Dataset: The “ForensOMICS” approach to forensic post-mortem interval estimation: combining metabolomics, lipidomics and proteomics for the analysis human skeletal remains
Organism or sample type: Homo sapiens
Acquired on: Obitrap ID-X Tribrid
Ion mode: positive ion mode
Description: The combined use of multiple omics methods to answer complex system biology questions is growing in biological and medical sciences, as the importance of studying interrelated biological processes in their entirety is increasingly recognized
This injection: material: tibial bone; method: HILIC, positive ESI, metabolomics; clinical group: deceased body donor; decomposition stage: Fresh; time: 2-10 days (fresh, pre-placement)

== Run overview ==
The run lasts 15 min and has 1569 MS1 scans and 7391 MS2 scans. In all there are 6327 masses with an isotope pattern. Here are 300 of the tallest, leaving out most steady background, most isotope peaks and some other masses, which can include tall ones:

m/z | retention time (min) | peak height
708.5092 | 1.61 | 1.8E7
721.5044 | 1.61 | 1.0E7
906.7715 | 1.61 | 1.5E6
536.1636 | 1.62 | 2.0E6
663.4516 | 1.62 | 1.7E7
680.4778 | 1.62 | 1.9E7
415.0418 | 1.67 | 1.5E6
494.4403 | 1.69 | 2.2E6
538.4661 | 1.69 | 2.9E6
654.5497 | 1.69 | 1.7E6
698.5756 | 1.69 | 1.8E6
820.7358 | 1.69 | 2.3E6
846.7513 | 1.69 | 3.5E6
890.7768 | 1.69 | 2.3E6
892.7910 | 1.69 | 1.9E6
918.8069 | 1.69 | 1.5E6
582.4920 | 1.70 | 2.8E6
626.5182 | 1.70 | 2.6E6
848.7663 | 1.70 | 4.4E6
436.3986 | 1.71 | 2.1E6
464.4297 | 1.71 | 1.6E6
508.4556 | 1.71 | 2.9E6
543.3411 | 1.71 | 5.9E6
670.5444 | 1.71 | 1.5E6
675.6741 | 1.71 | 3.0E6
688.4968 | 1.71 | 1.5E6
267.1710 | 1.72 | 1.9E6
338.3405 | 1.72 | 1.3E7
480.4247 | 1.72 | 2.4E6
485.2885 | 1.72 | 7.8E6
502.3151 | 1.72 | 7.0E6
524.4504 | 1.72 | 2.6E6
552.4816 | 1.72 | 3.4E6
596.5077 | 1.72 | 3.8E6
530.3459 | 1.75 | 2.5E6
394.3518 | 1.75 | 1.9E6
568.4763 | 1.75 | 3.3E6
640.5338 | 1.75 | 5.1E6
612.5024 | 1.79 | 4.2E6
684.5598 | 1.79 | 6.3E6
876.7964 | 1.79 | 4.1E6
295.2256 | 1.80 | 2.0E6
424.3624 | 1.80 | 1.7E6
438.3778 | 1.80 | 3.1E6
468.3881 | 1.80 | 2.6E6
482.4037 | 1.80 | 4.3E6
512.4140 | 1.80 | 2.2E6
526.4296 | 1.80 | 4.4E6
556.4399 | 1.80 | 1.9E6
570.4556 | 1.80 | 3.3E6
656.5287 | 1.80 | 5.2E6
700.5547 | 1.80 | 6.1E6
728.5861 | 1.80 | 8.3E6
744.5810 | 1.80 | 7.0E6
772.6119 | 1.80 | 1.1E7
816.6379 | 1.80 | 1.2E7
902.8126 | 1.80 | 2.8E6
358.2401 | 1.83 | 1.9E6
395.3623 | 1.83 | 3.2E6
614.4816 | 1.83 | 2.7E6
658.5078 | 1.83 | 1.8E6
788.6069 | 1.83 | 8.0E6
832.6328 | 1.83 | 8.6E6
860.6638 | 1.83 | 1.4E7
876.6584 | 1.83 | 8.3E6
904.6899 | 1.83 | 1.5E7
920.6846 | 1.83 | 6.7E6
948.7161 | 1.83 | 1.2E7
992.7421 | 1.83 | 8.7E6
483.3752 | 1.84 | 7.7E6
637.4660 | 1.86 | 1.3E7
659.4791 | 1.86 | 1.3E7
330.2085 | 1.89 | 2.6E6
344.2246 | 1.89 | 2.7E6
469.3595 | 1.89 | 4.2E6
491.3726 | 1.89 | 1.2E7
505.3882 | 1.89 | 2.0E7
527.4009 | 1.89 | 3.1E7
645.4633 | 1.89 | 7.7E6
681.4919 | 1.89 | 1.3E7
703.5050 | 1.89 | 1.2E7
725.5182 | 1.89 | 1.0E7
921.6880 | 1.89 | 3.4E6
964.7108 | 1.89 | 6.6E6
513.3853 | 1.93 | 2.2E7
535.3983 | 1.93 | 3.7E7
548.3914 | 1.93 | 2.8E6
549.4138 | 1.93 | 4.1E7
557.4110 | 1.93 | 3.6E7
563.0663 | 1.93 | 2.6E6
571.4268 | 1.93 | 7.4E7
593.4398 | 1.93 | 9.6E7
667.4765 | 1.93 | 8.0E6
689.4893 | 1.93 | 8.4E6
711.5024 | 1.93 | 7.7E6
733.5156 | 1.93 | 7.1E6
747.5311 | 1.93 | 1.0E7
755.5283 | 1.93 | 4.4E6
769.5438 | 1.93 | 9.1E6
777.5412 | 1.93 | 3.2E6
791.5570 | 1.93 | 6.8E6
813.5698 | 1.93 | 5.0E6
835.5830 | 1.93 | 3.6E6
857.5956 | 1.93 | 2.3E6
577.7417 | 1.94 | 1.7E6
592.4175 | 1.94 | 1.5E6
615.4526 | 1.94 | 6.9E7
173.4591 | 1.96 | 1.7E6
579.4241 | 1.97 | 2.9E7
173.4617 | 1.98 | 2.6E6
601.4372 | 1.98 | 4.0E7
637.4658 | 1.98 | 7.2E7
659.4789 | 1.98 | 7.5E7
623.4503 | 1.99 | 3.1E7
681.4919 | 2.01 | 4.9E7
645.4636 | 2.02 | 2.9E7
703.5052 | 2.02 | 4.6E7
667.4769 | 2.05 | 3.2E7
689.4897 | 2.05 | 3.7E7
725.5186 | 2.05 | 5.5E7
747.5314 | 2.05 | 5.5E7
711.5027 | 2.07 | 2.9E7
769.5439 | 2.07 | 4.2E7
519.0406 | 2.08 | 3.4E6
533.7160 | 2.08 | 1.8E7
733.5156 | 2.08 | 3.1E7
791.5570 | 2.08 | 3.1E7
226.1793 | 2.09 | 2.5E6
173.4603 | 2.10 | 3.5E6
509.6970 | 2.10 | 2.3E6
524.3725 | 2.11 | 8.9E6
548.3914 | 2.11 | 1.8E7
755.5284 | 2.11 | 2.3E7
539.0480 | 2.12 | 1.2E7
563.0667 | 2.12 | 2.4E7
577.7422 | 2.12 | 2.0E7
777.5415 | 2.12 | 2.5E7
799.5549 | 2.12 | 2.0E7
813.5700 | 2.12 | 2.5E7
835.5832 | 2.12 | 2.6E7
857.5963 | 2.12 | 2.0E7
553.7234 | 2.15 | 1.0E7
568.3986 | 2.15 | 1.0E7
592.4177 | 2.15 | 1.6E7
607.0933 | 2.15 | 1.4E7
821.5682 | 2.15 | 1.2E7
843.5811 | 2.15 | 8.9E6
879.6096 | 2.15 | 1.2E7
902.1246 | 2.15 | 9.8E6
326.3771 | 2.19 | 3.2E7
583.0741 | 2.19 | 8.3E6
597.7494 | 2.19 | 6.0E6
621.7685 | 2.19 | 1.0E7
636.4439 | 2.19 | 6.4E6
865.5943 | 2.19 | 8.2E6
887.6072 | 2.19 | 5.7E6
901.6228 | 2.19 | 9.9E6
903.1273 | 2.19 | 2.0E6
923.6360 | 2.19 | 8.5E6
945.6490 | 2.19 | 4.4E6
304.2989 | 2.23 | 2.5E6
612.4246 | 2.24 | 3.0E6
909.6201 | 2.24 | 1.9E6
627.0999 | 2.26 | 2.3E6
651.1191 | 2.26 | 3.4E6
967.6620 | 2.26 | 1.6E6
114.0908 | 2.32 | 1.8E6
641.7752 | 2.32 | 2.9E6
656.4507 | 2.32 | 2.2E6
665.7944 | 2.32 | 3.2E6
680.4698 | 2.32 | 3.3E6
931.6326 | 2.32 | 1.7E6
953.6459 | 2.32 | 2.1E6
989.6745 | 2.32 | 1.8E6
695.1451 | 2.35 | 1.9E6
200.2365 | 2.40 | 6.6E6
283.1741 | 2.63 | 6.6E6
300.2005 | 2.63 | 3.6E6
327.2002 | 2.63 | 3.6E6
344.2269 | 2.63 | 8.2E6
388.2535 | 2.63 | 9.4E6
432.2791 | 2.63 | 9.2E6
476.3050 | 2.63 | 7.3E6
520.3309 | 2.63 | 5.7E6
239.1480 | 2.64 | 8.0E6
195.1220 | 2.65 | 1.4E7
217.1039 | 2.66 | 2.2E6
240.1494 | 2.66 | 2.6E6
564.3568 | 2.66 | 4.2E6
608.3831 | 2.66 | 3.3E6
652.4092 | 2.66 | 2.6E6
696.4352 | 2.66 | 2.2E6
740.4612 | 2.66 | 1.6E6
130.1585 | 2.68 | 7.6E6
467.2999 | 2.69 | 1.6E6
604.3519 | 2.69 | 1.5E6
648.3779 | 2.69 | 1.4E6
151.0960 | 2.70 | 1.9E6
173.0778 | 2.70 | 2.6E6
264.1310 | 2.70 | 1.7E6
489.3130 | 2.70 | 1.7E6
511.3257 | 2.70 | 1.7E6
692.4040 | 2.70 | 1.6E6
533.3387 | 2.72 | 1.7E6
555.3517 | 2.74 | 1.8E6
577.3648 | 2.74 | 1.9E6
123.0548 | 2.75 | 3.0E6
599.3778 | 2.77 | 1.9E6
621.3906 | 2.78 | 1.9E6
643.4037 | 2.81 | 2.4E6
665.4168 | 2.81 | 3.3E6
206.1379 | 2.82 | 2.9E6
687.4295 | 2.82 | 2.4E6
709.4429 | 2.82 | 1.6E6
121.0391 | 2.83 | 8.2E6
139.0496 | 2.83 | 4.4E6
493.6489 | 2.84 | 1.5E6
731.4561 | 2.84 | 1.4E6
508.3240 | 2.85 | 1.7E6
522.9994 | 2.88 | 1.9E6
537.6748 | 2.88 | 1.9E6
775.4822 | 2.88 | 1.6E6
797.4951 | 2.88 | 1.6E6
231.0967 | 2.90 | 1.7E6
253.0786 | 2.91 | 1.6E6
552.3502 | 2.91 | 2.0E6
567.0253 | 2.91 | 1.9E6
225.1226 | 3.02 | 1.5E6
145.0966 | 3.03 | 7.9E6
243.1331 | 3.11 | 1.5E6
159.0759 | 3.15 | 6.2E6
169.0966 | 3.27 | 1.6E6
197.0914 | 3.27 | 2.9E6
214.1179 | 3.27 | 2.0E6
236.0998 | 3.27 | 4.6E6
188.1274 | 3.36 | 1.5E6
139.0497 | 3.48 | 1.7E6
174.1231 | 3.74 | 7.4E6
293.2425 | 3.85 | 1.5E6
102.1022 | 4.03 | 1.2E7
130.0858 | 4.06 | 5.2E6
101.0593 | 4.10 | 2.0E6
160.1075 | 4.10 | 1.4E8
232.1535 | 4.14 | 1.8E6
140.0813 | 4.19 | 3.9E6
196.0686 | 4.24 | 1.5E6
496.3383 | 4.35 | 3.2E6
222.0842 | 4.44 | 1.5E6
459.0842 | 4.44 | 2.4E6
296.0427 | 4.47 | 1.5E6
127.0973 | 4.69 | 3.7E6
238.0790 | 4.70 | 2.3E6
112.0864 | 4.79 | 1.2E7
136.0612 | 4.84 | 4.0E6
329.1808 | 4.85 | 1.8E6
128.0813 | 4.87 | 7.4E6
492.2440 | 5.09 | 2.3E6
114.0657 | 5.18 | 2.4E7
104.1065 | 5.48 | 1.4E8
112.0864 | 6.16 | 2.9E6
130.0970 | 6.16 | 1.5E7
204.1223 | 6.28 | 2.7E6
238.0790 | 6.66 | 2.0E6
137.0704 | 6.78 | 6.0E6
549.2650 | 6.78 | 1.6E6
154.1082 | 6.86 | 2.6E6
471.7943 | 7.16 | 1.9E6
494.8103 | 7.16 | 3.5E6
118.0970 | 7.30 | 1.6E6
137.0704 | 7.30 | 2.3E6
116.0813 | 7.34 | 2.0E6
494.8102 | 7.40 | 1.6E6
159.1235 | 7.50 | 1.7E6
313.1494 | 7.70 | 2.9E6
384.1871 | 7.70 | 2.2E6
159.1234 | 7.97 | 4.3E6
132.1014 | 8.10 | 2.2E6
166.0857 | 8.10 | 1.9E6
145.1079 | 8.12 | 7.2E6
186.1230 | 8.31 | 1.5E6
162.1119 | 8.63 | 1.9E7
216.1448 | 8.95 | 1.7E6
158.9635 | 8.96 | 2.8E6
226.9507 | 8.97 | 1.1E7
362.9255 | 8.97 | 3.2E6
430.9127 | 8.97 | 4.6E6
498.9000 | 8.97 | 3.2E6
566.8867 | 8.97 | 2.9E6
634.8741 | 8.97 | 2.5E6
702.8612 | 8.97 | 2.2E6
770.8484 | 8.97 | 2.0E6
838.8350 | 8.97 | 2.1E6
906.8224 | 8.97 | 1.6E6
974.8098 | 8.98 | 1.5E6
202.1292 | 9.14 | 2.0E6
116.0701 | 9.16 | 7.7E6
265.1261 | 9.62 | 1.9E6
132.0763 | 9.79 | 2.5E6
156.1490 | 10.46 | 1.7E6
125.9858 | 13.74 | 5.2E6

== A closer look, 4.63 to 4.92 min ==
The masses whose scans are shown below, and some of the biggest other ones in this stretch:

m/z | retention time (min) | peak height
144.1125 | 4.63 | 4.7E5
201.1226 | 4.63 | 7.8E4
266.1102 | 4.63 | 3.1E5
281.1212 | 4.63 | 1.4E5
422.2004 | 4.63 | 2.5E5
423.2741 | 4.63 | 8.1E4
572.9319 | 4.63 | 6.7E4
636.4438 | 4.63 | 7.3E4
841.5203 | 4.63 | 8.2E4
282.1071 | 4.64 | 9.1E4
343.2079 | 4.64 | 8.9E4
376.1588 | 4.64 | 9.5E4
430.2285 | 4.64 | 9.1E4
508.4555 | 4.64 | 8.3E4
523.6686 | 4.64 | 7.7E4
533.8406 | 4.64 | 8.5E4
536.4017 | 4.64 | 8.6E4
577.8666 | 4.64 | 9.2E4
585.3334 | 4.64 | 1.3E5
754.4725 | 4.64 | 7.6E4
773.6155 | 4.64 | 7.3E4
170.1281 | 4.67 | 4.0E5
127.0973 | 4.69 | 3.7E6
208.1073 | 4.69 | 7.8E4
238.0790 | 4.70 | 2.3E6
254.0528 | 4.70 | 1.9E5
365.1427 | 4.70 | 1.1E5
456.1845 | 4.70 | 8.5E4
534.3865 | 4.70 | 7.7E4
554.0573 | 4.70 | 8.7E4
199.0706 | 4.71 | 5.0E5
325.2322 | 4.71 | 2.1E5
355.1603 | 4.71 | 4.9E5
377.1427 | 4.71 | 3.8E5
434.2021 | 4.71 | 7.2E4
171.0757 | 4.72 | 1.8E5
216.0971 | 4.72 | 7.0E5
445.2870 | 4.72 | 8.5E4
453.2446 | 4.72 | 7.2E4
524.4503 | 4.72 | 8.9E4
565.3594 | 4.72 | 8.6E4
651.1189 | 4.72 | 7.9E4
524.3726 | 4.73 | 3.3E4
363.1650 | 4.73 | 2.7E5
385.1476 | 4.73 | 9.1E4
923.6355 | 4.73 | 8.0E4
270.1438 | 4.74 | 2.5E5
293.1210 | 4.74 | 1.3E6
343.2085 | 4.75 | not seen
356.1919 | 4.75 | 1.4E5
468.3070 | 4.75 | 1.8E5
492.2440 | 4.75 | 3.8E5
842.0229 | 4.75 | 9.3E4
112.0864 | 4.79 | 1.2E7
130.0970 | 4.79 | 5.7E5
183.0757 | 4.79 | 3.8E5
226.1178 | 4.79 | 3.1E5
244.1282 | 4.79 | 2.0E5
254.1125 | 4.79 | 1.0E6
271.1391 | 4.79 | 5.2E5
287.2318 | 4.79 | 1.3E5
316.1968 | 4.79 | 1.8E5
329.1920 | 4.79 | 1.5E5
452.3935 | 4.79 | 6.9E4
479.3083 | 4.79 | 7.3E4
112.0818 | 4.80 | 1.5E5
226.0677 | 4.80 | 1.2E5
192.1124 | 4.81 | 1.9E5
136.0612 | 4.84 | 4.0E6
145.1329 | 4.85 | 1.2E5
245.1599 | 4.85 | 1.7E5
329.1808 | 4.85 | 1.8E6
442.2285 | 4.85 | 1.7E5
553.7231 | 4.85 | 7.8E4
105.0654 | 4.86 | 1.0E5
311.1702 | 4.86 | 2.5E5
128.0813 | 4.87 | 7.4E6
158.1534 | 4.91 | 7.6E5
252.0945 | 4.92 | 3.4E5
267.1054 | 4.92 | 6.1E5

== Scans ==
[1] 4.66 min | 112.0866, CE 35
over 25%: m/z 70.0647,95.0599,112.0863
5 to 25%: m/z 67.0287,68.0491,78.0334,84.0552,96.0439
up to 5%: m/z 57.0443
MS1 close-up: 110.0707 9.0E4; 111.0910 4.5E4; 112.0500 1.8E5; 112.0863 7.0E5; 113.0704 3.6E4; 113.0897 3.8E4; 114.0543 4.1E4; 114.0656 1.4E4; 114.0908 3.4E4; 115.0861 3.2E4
C5H10N3+; most likely C5H9N3 as [M+H]+. No structure assigned.
Possible structures for C5H9N3 [M+H]+ (probability): 2,5-dihydropyrrole-1-carboximidamide, N=C(N)N1CC=CC1 29% | 5-imino-3,4-dihydro-2H-pyridin-6-amine, N=C1CCCN=C1N 6% | other 65%
Peaks: 112.0863 precursor | 95.0599 C5H7N2+ loss of NH3 | 84.0552 C3H6N3+ loss of C2H4 | 70.0647 C4H8N+ loss of CH2N2 | 68.0491 C4H6N+ loss of CH4N2 | 67.0287 C3H3N2+ loss of C2H7N

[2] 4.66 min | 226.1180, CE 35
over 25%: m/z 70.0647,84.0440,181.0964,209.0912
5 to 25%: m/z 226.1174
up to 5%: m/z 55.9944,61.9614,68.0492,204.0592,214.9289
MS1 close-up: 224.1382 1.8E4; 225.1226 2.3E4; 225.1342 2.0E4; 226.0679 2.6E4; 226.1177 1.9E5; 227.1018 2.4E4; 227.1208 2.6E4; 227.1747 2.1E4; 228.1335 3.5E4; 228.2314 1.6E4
Ion formula C10H16N3O3+; adduct and structure open. Class: Carboxylic acids and derivatives.
Peaks: 226.1174 precursor | 209.0912 C10H13N2O3+ loss of NH3 | 181.0964 C9H13N2O2+ loss of CH3NO | 84.0440 C4H6NO+ loss of C6H10N2O2 | 70.0647 C4H8N+ loss of C6H8N2O3 | 68.0492 C4H6N+ loss of C6H10N2O3

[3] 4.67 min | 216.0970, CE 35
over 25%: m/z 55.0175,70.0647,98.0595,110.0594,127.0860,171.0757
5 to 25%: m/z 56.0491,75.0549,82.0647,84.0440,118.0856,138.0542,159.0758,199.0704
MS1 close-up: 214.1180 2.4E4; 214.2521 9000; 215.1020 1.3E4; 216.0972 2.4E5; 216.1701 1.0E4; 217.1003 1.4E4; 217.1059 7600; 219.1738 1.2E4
C8H14N3O4+; most likely C8H13N3O4 as [M+H]+. No structure assigned.
Peaks: 199.0704 C8H11N2O4+ loss of NH3 | 171.0757 C7H11N2O3+ loss of CH3NO | 159.0758 C6H11N2O3+ loss of C2H3NO | 138.0542 C7H8NO2+ loss of CH6N2O2 | 127.0860 C6H11N2O+ loss of C2H3NO3 | 118.0856 C5H12NO2+ loss of C3H2N2O2 | 110.0594 C6H8NO+ loss of C2H6N2O3 | 98.0595 C5H8NO+ loss of C3H6N2O3 | 84.0440 C4H6NO+ loss of C4H8N2O3 | 82.0647 C5H8N+ loss of C3H6N2O4 | 75.0549 C2H7N2O+ loss of C6H7NO3 | 70.0647 C4H8N+ loss of C4H6N2O4 | 56.0491 C3H6N+ loss of C5H8N2O4 | 55.0175 C3H3O+ loss of C5H11N3O3

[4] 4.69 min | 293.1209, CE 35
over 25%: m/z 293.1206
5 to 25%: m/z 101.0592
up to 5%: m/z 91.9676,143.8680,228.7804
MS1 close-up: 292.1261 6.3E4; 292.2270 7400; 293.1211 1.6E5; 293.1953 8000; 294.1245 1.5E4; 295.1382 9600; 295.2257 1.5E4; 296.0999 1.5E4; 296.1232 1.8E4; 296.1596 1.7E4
Tentative composition C11H18N4NaO4+. A better scan would help confirm this.

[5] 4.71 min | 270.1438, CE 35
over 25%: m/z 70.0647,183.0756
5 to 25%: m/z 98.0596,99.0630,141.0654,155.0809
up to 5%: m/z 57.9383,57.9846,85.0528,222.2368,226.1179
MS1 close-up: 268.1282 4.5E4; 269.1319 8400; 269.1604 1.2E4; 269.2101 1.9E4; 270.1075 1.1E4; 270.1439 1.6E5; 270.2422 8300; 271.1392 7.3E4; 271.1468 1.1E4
C12H20N3O4+; most likely C12H19N3O4 as [M+H]+. No structure assigned. Class: Carboxylic acids and derivatives.
Peaks: 183.0756 C8H11N2O3+ loss of C4H9NO | 155.0809 C7H11N2O2+ loss of C5H9NO2 | 141.0654 C6H9N2O2+ loss of C6H11NO2 | 98.0596 C5H8NO+ loss of C7H12N2O3 | 70.0647 C4H8N+

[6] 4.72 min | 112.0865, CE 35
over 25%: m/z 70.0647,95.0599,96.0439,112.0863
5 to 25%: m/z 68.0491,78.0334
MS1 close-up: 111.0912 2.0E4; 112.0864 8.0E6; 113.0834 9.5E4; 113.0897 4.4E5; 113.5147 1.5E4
C5H10N3+; most likely C5H9N3 as [M+H]+. No structure assigned.
Possible structures for C5H9N3 [M+H]+ (probability): 2,5-dihydropyrrole-1-carboximidamide, N=C(N)N1CC=CC1 29% | 5-imino-3,4-dihydro-2H-pyridin-6-amine, N=C1CCCN=C1N 6% | other 65%
Peaks: 112.0863 precursor | 95.0599 C5H7N2+ loss of NH3 | 70.0647 C4H8N+ loss of CH2N2 | 68.0491 C4H6N+ loss of CH4N2

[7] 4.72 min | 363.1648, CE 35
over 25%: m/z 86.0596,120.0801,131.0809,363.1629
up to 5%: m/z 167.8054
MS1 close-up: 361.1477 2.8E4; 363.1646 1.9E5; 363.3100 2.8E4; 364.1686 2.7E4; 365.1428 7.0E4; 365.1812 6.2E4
C17H23N4O5+; most likely C17H22N4O5 as [M+H]+. No structure assigned.
Possible structures for C17H22N4O5 [M+H]+ (probability): NC(=O)C1CC(O)CN1C(=O)C(Cc1ccccc1)NC(=O)CNC=O (in silico) 14% | other 86%
Peaks: 363.1629 precursor | 131.0809 C5H11N2O2+ | 120.0801 C8H10N+ | 86.0596 C4H8NO+

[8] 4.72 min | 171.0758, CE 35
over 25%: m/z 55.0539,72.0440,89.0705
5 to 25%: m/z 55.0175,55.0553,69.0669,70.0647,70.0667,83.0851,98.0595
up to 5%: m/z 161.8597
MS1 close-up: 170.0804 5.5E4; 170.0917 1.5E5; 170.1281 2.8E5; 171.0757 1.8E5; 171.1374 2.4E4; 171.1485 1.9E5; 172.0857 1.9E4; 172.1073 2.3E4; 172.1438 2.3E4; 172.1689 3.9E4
Ion formula C7H11N2O3+; adduct and structure open.
Peaks: 98.0595 C5H8NO+ loss of C2H3NO2 | 89.0705 C3H9N2O+ loss of C4H2O2 | 83.0851 C6H11+ loss of CN2O3 | 72.0440 C3H6NO+ loss of C4H5NO2 | 70.0647 C4H8N+ loss of C3H3NO3 | 55.0539 C4H7+ loss of C3H4N2O3 | 55.0175 C3H3O+ loss of C4H8N2O2

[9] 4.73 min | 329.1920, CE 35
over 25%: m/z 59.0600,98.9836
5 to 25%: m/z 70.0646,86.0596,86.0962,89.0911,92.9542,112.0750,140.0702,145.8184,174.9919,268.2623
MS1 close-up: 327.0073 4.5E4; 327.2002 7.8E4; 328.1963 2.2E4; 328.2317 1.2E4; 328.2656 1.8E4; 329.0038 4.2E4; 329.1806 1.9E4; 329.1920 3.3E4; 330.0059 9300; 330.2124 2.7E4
No formula scored well. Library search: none. The spectrum may be mixed.

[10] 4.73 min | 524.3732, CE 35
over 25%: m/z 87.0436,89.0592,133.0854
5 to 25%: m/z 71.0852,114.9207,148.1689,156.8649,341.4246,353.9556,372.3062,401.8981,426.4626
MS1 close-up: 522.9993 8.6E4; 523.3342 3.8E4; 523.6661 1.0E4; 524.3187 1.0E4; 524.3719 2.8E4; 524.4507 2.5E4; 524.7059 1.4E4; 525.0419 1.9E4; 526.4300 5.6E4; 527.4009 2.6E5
No formula scored well. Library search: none. The spectrum may be mixed.

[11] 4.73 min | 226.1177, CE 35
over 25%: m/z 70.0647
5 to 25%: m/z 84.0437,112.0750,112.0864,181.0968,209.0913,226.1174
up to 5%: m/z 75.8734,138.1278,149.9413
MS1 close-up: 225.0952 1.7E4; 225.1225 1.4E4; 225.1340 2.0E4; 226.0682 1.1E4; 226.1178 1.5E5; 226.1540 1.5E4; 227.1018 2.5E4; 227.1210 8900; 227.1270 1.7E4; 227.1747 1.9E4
Tentative composition C10H16N3O3+.
Peaks: 226.1174 precursor | 209.0913 C10H13N2O3+ loss of NH3 | 181.0968 C9H13N2O2+ loss of CH3NO | 138.1278 C9H16N+ loss of CN2O3 | 112.0864 C5H10N3+ loss of C5H6O3 | 112.0750 C6H10NO+ loss of C4H6N2O2 | 84.0437 C4H6NO+ loss of C6H10N2O2 | 70.0647 C4H8N+ loss of C6H8N2O3

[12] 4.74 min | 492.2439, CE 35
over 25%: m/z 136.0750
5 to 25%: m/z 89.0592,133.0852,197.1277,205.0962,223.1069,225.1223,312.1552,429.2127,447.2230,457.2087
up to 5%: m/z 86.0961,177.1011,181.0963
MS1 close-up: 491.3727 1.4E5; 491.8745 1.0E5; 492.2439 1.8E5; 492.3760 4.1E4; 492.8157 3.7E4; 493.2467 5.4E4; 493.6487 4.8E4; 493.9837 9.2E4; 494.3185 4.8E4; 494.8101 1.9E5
C23H34N5O7+; most likely C23H33N5O7 as [M+H]+. No structure assigned. Class: Polypeptides.
Possible structures for C23H33N5O7 [M+H]+ (probability): CC(C)CC(NC(=O)C1CCC(=O)N1)C(=O)NC(CO)C(=O)NC(Cc1ccc(O)cc1)C(N)=O (in silico) 14% | other 86%
Peaks: 225.1223 C11H17N2O3+ | 223.1069 C11H15N2O3+ | 205.0962 C11H13N2O2+ | 197.1277 C10H17N2O2+ | 181.0963 C9H13N2O2+ | 177.1011 C10H13N2O+ | 136.0750 C8H10NO+ | 133.0852 C6H13O3+ | 89.0592 C4H9O2+ | 86.0961 C5H12N+

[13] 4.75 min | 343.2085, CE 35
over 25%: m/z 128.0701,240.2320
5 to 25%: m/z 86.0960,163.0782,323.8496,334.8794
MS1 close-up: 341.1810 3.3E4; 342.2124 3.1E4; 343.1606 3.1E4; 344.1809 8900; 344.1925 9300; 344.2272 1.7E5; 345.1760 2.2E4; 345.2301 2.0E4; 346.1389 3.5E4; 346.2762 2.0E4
No formula scored well. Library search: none.

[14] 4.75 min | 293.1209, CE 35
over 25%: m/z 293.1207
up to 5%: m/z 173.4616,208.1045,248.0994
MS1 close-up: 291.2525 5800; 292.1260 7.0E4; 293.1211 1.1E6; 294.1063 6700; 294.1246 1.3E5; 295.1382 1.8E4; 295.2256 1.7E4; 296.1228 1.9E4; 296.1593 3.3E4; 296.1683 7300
Tentative composition C11H18N4NaO4+. A better scan would help confirm this.
Peaks: 293.1207 precursor | 248.0994 C10H15N3NaO3+ loss of CH3NO | 208.1045 C8H15N3NaO2+ loss of C3H3NO2

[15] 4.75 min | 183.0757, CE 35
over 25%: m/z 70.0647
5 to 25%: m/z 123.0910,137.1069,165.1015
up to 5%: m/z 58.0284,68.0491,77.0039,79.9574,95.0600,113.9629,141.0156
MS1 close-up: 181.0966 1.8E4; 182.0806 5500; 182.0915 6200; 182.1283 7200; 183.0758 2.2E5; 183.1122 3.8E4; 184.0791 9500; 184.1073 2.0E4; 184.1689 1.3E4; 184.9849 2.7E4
C8H11N2O3+; most likely C8H10N2O3 as [M+H]+. No structure assigned.
Possible structures for C8H10N2O3 [M+H]+ (probability): 2-[(2S)-pyrrolidin-2-yl]-1,3-oxazole-4-carboxylic acid, O=C(O)c1coc(C2CCCN2)n1 25% | other 75%
Peaks: 70.0647 C4H8N+ loss of C4H3NO3 | 68.0491 C4H6N+ loss of C4H5NO3 | 58.0284 C2H4NO+ loss of C6H7NO2

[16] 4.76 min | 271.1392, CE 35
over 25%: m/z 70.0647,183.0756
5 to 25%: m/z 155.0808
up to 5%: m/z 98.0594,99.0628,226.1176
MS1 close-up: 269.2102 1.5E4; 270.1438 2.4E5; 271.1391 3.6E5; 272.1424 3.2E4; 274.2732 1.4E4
C11H19N4O4+; most likely C11H18N4O4 as [M+H]+. No structure assigned. Class: Carboxylic acids and derivatives.
Possible structures for C11H18N4O4 [M+H]+ (probability): CC(NC(=O)C1CCCN1C(=O)CNC=O)C(N)=O (in silico) 11% | CC(NC(=O)CNC(=O)C1CCCN1C=O)C(N)=O (in silico) 8% | other 81%
Peaks: 226.1176 C10H16N3O3+ loss of CH3NO | 183.0756 C8H11N2O3+ loss of C3H8N2O | 155.0808 C7H11N2O2+ loss of C4H8N2O2 | 70.0647 C4H8N+

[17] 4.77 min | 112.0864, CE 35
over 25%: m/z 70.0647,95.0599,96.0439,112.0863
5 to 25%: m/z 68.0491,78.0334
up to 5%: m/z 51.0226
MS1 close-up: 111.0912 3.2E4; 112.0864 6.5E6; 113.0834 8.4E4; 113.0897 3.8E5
C5H10N3+; most likely C5H9N3 as [M+H]+. No structure assigned.

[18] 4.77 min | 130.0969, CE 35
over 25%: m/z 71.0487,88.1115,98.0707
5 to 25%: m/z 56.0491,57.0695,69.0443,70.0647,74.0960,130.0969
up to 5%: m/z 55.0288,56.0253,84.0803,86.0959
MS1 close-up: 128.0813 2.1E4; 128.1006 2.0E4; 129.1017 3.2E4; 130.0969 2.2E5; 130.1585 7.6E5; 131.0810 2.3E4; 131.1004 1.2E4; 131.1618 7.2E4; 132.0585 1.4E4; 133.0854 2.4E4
C5H12N3O+; most likely C5H11N3O as [M+H]+. No structure assigned. The spectrum may be mixed.
Possible structures for C5H11N3O [M+H]+ (probability): 5-(methoxymethyl)-4,5-dihydro-1H-imidazol-2-amine, COCC1CN=C(N)N1 13% | 1-azido-4-methoxybutane, COCCCCN=[N+]=[N-] 7% | other 80%
Peaks: 130.0969 precursor | 98.0707 C4H8N3+ loss of CH4O | 74.0960 C4H12N+ loss of CN2O | 71.0487 C4H7O+ loss of CH5N3 | 70.0647 C4H8N+ loss of CH4N2O | 69.0443 C3H5N2+ loss of C2H7NO | 57.0695 C4H9+ loss of CH3N3O | 56.0491 C3H6N+ loss of C2H6N2O

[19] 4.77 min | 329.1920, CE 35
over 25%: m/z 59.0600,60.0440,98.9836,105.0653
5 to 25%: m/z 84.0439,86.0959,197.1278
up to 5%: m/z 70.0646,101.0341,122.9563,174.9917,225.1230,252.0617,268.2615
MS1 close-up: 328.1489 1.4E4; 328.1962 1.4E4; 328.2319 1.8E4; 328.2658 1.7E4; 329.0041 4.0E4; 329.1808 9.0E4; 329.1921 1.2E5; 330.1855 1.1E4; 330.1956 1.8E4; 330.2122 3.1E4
No formula scored well. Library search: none. The spectrum may be mixed.

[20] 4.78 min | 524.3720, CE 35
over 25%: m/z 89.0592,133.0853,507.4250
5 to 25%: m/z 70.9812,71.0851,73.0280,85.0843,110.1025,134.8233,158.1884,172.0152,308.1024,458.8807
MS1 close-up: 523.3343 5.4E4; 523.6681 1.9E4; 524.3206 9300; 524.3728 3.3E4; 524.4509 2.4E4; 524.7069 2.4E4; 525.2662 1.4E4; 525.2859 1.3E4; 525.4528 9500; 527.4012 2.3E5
No formula scored well. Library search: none. The spectrum may be mixed.

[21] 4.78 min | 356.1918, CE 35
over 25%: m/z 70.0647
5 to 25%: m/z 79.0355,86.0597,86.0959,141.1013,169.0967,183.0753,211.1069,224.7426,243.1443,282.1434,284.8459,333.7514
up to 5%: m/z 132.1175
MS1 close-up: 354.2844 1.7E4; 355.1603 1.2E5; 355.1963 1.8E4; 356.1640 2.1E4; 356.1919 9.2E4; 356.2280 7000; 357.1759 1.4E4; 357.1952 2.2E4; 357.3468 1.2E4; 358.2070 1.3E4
Tentative composition C15H26N5O5+.
Peaks: 282.1434 C13H20N3O4+ loss of C2H6N2O | 243.1443 C10H19N4O3+ loss of C5H7NO2 | 211.1069 C10H15N2O3+ loss of C5H11N3O2 | 183.0753 C8H11N2O3+ loss of C7H15N3O2 | 169.0967 C8H13N2O2+ loss of C7H13N3O3 | 141.1013 C7H13N2O+ | 86.0959 C5H12N+ | 86.0597 C4H8NO+ | 70.0647 C4H8N+

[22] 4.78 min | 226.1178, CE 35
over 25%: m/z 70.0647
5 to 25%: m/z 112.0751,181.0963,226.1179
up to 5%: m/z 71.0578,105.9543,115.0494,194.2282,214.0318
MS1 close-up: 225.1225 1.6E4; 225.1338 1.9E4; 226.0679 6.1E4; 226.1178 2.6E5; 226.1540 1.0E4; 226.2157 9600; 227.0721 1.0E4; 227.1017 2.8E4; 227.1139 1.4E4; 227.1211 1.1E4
Tentative composition C10H16N3O3+.
Peaks: 226.1179 precursor | 181.0963 C9H13N2O2+ loss of CH3NO | 112.0751 C6H10NO+ loss of C4H6N2O2 | 70.0647 C4H8N+ loss of C6H8N2O3

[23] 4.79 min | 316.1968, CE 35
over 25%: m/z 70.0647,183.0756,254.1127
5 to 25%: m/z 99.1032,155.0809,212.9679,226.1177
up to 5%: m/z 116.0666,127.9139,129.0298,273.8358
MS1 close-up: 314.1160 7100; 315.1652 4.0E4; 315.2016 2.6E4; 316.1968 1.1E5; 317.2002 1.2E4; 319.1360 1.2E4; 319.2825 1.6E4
No formula scored well. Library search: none.

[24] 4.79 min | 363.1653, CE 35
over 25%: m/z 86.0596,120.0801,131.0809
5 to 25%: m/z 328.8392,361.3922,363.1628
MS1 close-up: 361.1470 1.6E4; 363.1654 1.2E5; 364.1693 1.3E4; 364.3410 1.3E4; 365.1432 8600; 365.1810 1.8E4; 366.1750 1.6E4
C17H23N4O5+; most likely C17H22N4O5 as [M+H]+. No structure assigned.
Possible structures for C17H22N4O5 [M+H]+ (probability): NC(=O)C1CC(O)CN1C(=O)C(Cc1ccccc1)NC(=O)CNC=O (in silico) 14% | other 86%
Peaks: 363.1628 precursor | 131.0809 C5H11N2O2+ | 120.0801 C8H10N+ | 86.0596 C4H8NO+

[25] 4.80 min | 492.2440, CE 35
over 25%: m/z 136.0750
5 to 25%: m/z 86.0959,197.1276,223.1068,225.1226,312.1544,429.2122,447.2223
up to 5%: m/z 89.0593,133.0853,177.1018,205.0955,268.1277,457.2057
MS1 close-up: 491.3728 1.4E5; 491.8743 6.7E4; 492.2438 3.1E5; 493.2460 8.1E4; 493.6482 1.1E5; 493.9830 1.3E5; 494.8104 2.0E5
C23H34N5O7+; most likely C23H33N5O7 as [M+H]+. No structure assigned.
Possible structures for C23H33N5O7 [M+H]+ (probability): CC(C)CC(NC(=O)C1CCC(=O)N1)C(=O)NC(CO)C(=O)NC(Cc1ccc(O)cc1)C(N)=O (in silico) 14% | other 86%
Peaks: 457.2057 C23H29N4O6+ loss of H2O + NH3 | 447.2223 C22H31N4O6+ loss of CH3NO | 429.2122 C22H29N4O5+ loss of CH5NO2 | 312.1544 C14H22N3O5+ loss of C9H12N2O2 | 225.1226 C11H17N2O3+ | 223.1068 C11H15N2O3+ | 205.0955 C11H13N2O2+ | 197.1276 C10H17N2O2+ | 136.0750 C8H10NO+ | 133.0853 C6H13O3+ | 89.0593 C4H9O2+ | 86.0959 C5H12N+

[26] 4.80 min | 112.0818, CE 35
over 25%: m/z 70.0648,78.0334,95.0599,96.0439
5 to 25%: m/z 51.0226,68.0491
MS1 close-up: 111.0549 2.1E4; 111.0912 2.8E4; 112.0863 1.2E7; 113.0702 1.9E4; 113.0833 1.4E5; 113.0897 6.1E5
No formula scored well. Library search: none. The spectrum may be mixed.

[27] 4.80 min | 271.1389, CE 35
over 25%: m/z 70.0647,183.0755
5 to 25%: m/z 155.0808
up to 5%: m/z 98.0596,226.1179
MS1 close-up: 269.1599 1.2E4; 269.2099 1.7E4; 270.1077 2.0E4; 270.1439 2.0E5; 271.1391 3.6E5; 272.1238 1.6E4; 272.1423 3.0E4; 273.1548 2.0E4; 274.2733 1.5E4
C11H19N4O4+; most likely C11H18N4O4 as [M+H]+. No structure assigned. Class: Carboxylic acids and derivatives.
Possible structures for C11H18N4O4 [M+H]+ (probability): CC(NC(=O)C1CCCN1C(=O)CNC=O)C(N)=O (in silico) 11% | CC(NC(=O)CNC(=O)C1CCCN1C=O)C(N)=O (in silico) 8% | other 81%
Peaks: 183.0755 C8H11N2O3+ loss of C3H8N2O | 155.0808 C7H11N2O2+ loss of C4H8N2O2 | 70.0647 C4H8N+

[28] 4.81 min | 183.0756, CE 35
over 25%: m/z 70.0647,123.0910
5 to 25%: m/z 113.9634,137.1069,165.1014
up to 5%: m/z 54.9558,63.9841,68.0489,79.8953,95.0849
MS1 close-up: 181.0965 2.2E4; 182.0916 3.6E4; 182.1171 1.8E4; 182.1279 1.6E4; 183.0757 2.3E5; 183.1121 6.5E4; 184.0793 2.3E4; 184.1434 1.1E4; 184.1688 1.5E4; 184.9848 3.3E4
Comes out with scan 16, whose fragments include this mass, so it may be a piece formed before the scan. From this scan alone: C8H11N2O3+; most likely C8H10N2O3 as [M+H]+. No structure assigned.
Possible structures for C8H10N2O3 [M+H]+ (probability): 2-[(2S)-pyrrolidin-2-yl]-1,3-oxazole-4-carboxylic acid, O=C(O)c1coc(C2CCCN2)n1 25% | other 75%
Peaks: 95.0849 C7H11+ loss of CN2O3 | 70.0647 C4H8N+ loss of C4H3NO3 | 68.0489 C4H6N+ loss of C4H5NO3

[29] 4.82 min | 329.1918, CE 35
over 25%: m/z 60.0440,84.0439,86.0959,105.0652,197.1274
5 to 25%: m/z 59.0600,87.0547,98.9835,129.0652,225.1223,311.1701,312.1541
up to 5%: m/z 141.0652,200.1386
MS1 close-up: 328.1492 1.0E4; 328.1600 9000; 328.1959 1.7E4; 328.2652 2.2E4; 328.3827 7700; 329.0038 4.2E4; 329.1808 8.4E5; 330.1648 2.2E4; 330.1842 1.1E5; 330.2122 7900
No formula scored well. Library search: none. The spectrum may be mixed.

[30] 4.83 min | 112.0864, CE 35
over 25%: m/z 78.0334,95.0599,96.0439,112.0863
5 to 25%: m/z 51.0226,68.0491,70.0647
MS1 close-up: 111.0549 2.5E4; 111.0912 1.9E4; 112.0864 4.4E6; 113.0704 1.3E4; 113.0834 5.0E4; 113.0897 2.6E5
Ion formula C5H10N3+; adduct and structure open. May be an in-source fragment.

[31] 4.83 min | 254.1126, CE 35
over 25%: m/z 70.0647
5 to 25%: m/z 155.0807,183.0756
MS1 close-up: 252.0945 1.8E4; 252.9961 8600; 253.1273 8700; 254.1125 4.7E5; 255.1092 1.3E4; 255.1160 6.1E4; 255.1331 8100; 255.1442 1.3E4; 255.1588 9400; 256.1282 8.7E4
Ion formula C11H16N3O4+; adduct and structure open. Class: Carboxylic acids and derivatives.
Peaks: 183.0756 C8H11N2O3+ loss of C3H5NO | 155.0807 C7H11N2O2+ loss of C4H5NO2 | 70.0647 C4H8N+ loss of C7H8N2O4

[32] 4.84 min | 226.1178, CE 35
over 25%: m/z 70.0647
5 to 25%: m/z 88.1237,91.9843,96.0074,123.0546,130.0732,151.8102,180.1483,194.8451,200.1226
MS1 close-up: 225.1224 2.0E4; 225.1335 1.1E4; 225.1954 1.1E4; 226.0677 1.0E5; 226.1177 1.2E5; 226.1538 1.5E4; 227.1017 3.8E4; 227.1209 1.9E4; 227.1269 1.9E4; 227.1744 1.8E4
Tentative composition C10H16N3O3+.
Peaks: 123.0546 C6H7N2O+ loss of C4H9NO2 | 96.0074 C4H2NO2+ loss of C6H14N2O | 70.0647 C4H8N+ loss of C6H8N2O3

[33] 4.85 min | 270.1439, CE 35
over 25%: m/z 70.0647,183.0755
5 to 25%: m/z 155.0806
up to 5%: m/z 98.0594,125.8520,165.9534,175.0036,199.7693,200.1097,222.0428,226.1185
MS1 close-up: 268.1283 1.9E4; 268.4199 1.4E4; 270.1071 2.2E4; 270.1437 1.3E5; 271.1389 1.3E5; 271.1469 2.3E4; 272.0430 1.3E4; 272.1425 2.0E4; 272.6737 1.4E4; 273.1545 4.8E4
C12H20N3O4+; most likely C12H19N3O4 as [M+H]+. No structure assigned. Class: Carboxylic acids and derivatives.
Peaks: 183.0755 C8H11N2O3+ loss of C4H9NO | 155.0806 C7H11N2O2+ loss of C5H9NO2 | 98.0594 C5H8NO+ loss of C7H12N2O3 | 70.0647 C4H8N+

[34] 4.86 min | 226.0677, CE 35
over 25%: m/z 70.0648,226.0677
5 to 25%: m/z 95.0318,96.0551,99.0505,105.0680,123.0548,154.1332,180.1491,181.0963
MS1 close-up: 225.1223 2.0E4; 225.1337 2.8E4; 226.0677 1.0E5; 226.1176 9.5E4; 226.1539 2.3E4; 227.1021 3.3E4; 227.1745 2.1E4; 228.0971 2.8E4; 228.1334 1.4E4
No formula scored well. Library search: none. The spectrum may be mixed.

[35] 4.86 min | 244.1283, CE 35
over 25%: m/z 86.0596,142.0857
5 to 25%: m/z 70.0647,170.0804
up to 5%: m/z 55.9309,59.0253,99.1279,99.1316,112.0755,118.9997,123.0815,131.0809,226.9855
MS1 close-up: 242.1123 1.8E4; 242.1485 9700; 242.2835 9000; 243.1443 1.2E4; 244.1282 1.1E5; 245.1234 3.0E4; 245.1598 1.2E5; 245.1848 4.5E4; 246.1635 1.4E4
C10H18N3O4+; most likely C10H17N3O4 as [M+H]+. No structure assigned. Class: Carboxylic acids and derivatives.
Peaks: 170.0804 C8H12NO3+ loss of C2H6N2O | 142.0857 C7H12NO2+ loss of C3H6N2O2 | 131.0809 C5H11N2O2+ loss of C5H7NO2 | 86.0596 C4H8NO+ loss of C6H10N2O3 | 70.0647 C4H8N+ loss of C6H10N2O4

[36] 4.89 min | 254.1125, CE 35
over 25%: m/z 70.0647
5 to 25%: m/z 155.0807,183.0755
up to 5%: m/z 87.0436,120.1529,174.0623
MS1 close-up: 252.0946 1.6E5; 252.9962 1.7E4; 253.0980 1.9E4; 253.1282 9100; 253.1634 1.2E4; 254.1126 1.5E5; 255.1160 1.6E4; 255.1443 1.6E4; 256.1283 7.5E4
Ion formula C11H16N3O4+; adduct and structure open.
Peaks: 183.0755 C8H11N2O3+ loss of C3H5NO | 155.0807 C7H11N2O2+ loss of C4H5NO2 | 87.0436 C4H7O2+ loss of C7H9N3O2 | 70.0647 C4H8N+ loss of C7H8N2O4

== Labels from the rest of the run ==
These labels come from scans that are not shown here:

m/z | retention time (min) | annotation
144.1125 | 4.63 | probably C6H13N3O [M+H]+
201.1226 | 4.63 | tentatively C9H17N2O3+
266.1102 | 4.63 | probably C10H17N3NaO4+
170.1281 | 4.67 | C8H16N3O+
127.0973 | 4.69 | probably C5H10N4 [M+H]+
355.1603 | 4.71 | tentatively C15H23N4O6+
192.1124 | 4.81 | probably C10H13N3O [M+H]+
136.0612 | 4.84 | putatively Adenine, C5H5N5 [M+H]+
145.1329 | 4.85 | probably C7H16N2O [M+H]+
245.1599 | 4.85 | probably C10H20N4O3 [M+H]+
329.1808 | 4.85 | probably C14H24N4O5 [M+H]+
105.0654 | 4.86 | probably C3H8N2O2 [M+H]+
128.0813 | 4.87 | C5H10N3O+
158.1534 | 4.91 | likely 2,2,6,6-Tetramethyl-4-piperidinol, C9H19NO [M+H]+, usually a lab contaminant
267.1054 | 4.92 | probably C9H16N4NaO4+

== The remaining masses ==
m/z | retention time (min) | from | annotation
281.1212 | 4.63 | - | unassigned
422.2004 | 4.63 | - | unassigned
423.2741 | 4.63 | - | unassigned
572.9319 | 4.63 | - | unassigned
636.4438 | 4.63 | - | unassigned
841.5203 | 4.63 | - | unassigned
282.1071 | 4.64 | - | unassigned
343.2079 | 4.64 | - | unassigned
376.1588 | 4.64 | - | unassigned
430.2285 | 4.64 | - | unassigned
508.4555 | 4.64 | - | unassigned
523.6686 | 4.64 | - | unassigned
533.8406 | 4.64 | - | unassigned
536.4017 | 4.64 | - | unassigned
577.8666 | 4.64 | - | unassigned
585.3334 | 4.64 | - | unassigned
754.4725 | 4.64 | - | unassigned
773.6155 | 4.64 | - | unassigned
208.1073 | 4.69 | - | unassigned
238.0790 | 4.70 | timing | probably [M+Na]+ of the molecule that gives 216.0971 (C8H13N3O4)
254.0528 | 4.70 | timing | probably [M+K]+ of the molecule that gives 216.0971 (C8H13N3O4)
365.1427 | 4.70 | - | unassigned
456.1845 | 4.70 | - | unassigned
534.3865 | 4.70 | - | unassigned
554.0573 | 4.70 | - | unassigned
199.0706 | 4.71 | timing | probably [M+H-NH3]+ of the molecule that gives 216.0971 (C8H13N3O4)
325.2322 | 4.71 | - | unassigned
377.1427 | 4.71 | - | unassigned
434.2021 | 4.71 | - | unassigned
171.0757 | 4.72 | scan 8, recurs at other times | C7H11N2O3+ (perhaps background, or a peak's tail)
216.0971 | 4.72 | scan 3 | probably C8H13N3O4 [M+H]+
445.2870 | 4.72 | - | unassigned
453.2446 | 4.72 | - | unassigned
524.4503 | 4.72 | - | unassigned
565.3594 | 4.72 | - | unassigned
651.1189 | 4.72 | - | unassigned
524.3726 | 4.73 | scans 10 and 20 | unassigned
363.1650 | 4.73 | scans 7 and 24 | probably C17H22N4O5 [M+H]+
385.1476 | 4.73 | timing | probably [M+Na]+ of the molecule that gives 363.1650 (C17H22N4O5)
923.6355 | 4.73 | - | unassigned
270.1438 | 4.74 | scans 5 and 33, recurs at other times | probably C12H19N3O4 [M+H]+ (perhaps background, or a peak's tail)
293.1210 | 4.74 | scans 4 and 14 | tentatively C11H18N4NaO4+
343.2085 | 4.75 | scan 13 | unassigned
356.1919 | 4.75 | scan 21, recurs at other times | tentatively C15H26N5O5+ (perhaps background, or a peak's tail)
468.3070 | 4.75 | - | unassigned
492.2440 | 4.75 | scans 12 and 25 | probably C23H33N5O7 [M+H]+
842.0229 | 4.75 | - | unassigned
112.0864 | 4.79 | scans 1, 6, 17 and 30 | probably C5H9N3 [M+H]+
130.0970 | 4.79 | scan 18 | probably C5H11N3O [M+H]+ (the spectrum may be mixed)
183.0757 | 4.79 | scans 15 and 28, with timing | C8H11N2O3+, probably an in-source fragment of the molecule that gives 271.1391 (C11H18N4O4)
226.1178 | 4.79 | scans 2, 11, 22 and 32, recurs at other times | C10H16N3O3+ (perhaps background, or a peak's tail)
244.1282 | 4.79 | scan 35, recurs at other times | probably C10H17N3O4 [M+H]+ (perhaps background, or a peak's tail)
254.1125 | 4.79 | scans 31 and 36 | C11H16N3O4+
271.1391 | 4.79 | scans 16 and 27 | probably C11H18N4O4 [M+H]+
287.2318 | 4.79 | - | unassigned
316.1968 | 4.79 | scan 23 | unassigned
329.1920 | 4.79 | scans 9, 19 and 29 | unassigned
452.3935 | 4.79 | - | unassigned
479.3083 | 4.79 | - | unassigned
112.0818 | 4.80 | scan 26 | unassigned
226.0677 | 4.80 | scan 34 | unassigned
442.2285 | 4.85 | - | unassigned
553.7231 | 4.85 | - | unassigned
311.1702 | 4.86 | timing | probably [M+H-H2O]+ of the molecule that gives 329.1808 (C14H24N4O5)
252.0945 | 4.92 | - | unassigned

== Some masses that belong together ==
- At 4.72 min, 4 masses probably come from one molecule, C8H13N3O4: 216.0971 [M+H]+, 238.0790 [M+Na]+, 254.0528 [M+K]+ and 199.0706 [M+H-NH3]+.
- At 4.73 min, 2 masses probably come from one molecule, C17H22N4O5: 363.1650 [M+H]+ and 385.1476 [M+Na]+.
- At 4.79 min, 2 masses probably come from one molecule, C11H18N4O4: 271.1391 [M+H]+ and 183.0757 fragment.
- At 4.85 min, 2 masses probably come from one molecule, C14H24N4O5: 329.1808 [M+H]+ and 311.1702 [M+H-H2O]+.